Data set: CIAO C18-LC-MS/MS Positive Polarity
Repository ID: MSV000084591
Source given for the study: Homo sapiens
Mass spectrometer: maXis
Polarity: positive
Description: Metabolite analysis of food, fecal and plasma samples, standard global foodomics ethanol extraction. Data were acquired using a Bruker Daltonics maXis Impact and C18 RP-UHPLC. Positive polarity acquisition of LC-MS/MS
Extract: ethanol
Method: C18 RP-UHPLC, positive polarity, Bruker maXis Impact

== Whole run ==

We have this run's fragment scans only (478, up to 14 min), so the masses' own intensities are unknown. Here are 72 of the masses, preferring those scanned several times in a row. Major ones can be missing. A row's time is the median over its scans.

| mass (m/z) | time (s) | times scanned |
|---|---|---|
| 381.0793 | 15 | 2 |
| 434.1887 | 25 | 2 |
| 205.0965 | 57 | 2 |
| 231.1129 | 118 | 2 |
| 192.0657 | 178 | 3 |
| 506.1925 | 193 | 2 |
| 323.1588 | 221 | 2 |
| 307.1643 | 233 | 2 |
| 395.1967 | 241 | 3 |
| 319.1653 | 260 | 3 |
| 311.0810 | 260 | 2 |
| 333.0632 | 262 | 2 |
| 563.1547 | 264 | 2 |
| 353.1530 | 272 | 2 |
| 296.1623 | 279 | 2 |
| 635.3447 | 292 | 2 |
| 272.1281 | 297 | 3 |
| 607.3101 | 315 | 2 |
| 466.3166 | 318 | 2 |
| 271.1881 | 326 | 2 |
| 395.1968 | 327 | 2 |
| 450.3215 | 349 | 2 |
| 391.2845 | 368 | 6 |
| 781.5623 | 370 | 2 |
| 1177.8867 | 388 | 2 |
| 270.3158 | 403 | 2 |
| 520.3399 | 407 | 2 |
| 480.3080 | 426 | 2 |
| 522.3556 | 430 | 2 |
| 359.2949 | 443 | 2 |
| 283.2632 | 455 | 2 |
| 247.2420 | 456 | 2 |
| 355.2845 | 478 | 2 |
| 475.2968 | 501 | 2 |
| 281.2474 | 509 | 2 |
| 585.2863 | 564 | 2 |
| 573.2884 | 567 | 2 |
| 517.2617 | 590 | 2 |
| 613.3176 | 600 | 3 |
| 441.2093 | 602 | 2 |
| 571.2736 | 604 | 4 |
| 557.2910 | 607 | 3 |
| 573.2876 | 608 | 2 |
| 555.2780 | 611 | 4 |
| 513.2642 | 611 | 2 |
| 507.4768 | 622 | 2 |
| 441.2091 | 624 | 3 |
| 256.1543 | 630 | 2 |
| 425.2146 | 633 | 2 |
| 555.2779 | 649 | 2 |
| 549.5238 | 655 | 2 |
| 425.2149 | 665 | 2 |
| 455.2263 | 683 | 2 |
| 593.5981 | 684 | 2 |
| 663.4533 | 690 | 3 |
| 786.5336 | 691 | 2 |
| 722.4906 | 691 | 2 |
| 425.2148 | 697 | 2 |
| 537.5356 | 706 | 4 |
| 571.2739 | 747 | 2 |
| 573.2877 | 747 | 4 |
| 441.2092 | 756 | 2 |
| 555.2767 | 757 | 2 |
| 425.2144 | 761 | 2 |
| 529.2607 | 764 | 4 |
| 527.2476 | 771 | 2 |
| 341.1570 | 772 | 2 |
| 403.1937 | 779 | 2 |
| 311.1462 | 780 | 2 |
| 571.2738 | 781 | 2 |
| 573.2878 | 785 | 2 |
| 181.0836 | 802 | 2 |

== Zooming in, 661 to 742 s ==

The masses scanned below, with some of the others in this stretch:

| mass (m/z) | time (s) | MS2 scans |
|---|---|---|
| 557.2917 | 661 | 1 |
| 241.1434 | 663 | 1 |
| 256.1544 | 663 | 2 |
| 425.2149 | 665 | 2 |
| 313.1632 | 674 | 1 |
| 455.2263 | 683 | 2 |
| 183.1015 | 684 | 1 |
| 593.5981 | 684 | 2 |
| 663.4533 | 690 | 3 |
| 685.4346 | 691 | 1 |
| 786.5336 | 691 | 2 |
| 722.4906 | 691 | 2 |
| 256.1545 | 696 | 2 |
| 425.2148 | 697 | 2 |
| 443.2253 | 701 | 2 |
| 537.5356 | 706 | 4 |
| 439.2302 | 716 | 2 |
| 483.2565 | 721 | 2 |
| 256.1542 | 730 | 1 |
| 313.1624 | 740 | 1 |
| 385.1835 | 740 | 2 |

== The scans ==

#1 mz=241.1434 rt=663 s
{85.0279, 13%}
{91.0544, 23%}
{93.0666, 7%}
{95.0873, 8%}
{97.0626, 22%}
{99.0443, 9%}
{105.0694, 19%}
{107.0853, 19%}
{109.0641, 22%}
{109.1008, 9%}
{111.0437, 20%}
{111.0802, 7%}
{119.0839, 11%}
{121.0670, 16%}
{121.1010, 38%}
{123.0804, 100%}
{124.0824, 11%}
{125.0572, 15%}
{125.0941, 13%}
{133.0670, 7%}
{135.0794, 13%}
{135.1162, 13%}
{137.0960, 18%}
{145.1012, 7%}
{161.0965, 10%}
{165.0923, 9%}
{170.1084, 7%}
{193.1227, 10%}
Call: Ion C13H21O4+, likely [M+H]+ of C13H20O4; structure open. (p = 0.91).
Peak formulas, by exact mass:
- 193.1227 C12H17O2+ (loss of CH4O2)
- 161.0965 C11H13O+
- 145.1012 C11H13+
- 137.0960 C9H13O+
- 135.1162 C10H15+
- 135.0794 C9H11O+
- 111.0802 C7H11O+
- 111.0437 C6H7O2+
- 109.1008 C8H13+
- 109.0641 C7H9O+
- 107.0853 C8H11+
- 105.0694 C8H9+
- 99.0443 C5H7O2+
- 91.0544 C7H7+
- 85.0279 C4H5O2+
Ranked candidates for C13H20O4 [M+H]+:
- Unedone, CC1=CC(=O)CC(C)(C)C12OC2C(O)C(C)O 6%
- CC(O)C=CC1(O)C2(C)COC1(C)CC(=O)C2 4%
- not listed 90%

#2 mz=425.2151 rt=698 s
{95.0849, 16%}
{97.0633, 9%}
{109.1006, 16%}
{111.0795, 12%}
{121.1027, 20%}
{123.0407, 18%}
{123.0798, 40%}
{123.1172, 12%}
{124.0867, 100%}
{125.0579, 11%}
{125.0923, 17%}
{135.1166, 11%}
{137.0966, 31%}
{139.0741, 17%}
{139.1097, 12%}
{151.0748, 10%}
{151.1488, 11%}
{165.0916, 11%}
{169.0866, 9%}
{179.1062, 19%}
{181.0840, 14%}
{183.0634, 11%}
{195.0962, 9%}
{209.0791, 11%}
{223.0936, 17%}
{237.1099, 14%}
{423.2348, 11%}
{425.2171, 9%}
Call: Ion C20H34NaO8+, likely [M+Na]+ of C20H34O8; structure open. This scan alone may not settle the call. (p = 0.86).
Peak formulas, by exact mass:
- 425.2171 C20H34NaO8+ (precursor)
- 223.0936 C10H16NaO4+
- 179.1062 C11H15O2+
- 165.0916 C10H13O2+
- 151.1488 C11H19+
- 151.0748 C9H11O2+
- 139.1097 C7H16NaO+
- 139.0741 C8H11O2+
- 137.0966 C9H13O+
- 135.1166 C10H15+
- 125.0579 C5H10NaO2+
- 123.1172 C9H15+
- 111.0795 C7H11O+
- 109.1006 C8H13+
- 95.0849 C7H11+

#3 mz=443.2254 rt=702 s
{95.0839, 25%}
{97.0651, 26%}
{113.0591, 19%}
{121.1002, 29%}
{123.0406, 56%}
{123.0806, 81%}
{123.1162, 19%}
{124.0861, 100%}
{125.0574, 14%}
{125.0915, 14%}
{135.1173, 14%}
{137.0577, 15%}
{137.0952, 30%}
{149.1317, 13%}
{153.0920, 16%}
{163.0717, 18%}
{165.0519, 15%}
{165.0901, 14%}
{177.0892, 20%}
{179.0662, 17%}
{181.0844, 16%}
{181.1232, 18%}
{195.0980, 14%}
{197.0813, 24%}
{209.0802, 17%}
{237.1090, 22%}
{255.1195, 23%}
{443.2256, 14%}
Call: Low-mass fragments fit 149.1317 C11H17+, 124.0861 C6H10N3+, 123.1162 C9H15+, 97.0651 C6H9O+.

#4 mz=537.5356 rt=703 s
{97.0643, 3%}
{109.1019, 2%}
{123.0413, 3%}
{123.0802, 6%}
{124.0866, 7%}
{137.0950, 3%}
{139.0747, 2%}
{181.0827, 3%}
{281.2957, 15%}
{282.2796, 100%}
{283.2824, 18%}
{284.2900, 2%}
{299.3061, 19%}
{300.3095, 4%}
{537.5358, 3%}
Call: [M+H]+ of C34H68N2O2; a weak lead is N-[2-(hexadecanoylamino)ethyl]hexadecanamide, CCCCCCCCCCCCCCCC(=O)NCCNC(=O)CCCCCCCCCCCCCCC or something close to it. (p = 0.64).
Peak formulas, by exact mass:
- 537.5358 C34H69N2O2+ (precursor)
- 299.3061 C18H39N2O+
- 282.2796 C18H36NO+

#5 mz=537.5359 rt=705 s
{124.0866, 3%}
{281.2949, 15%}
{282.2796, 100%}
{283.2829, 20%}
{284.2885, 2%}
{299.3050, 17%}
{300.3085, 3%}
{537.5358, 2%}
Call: [M+H]+ of C34H68N2O2; a weak lead is N-[2-(hexadecanoylamino)ethyl]hexadecanamide, CCCCCCCCCCCCCCCC(=O)NCCNC(=O)CCCCCCCCCCCCCCC or something close to it. (p = 0.68).
Peak formulas, by exact mass:
- 537.5358 C34H69N2O2+ (precursor)
- 299.3050 C18H39N2O+
- 282.2796 C18H36NO+
- 281.2949 C18H37N2+

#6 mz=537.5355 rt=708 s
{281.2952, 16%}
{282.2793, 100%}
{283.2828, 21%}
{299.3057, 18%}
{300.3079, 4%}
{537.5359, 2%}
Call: [M+H]+ of C34H68N2O2; a weak lead is N-[2-(hexadecanoylamino)ethyl]hexadecanamide, CCCCCCCCCCCCCCCC(=O)NCCNC(=O)CCCCCCCCCCCCCCC or something close to it. (p = 0.68). Class: Fatty Acyls.
Peak formulas, by exact mass:
- 537.5359 C34H69N2O2+ (precursor)
- 299.3057 C18H39N2O+
- 282.2793 C18H36NO+
- 281.2952 C18H37N2+

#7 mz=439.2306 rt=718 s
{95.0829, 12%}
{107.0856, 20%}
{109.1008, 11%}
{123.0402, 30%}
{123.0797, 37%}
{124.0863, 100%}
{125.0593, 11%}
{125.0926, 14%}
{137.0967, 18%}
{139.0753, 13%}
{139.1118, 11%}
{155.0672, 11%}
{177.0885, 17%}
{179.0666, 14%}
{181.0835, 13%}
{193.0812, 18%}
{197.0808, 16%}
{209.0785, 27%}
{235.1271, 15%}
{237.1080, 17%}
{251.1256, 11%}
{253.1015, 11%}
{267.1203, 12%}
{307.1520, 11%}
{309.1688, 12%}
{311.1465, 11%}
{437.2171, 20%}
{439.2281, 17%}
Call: Low-mass fragments fit 139.1118 C9H15O+, 139.0753 C8H11O2+, 125.0593 C7H9O2+, 124.0863 C6H10N3+, 109.1008 C8H13+, 107.0856 C8H11+.

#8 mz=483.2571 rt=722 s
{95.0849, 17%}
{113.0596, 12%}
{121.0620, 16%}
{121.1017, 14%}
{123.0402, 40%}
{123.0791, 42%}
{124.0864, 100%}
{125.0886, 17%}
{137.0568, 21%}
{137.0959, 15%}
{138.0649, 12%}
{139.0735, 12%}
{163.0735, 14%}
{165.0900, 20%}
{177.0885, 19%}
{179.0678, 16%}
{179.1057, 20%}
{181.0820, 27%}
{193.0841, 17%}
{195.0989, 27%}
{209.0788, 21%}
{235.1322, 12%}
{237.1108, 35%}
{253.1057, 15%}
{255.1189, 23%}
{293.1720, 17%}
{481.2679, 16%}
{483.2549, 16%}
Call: Low-mass fragments fit 137.0959 C9H13O+, 124.0864 C6H10N3+, 113.0596 C6H9O2+, 95.0849 C7H11+.

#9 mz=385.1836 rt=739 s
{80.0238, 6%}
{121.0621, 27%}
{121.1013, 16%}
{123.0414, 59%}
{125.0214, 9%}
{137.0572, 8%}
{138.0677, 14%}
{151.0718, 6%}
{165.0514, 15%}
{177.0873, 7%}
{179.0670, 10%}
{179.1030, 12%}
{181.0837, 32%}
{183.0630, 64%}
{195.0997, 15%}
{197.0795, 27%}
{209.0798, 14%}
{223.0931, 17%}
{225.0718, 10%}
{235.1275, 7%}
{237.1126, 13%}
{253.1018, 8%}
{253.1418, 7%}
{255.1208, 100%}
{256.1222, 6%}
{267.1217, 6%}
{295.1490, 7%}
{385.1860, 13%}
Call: Best ion formula, uncertain: C17H30NaO8+. (p = 0.60).
Peak formulas, by exact mass:
- 385.1860 C17H30NaO8+ (precursor)
- 267.1217 C14H19O5+
- 223.0931 C10H16NaO4+
- 183.0630 C7H12NaO4+
- 179.1030 C9H16NaO2+
- 179.0670 C8H12NaO3+
- 177.0873 C9H14NaO2+
- 165.0514 C7H10NaO3+
- 151.0718 C7H12NaO2+
- 138.0677 C8H10O2+•
- 125.0214 C4H6NaO3+
- 121.0621 C6H10NaO+

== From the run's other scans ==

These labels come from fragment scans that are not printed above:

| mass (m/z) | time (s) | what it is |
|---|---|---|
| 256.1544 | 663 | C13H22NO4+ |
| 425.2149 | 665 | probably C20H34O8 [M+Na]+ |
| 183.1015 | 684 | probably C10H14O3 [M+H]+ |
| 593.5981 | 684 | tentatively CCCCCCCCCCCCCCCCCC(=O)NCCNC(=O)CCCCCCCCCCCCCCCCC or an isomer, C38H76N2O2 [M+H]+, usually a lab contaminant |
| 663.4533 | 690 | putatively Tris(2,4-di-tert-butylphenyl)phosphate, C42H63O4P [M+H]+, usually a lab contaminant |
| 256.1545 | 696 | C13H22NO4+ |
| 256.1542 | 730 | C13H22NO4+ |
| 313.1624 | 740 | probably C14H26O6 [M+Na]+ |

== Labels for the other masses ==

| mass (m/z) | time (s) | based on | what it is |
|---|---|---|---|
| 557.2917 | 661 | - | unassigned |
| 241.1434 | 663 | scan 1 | probably C13H20O4 [M+H]+ |
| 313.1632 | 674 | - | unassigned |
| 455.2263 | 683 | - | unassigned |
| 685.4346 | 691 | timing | probably [M+Na]+ of the molecule that gives 663.4533 (putatively Tris(2,4-di-tert-butylphenyl)phosphate), usually a lab contaminant |
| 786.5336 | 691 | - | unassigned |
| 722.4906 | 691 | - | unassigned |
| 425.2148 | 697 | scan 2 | probably C20H34O8 [M+Na]+ |
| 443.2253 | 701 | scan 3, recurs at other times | unassigned (perhaps background, or a peak's tail) |
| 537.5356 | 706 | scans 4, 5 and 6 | tentatively N-[2-(hexadecanoylamino)ethyl]hexadecanamide or an isomer, C34H68N2O2 [M+H]+, usually a lab contaminant |
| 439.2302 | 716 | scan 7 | unassigned |
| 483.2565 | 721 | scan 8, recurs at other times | unassigned (perhaps background, or a peak's tail) |
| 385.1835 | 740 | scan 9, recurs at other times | tentatively C17H30NaO8+ (perhaps background, or a peak's tail) |

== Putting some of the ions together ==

- At 690 s, 2 masses probably come from one molecule, putatively Tris(2,4-di-tert-butylphenyl)phosphate (C42H63O4P), usually a lab contaminant: 663.4533 [M+H]+ and 685.4346 [M+Na]+.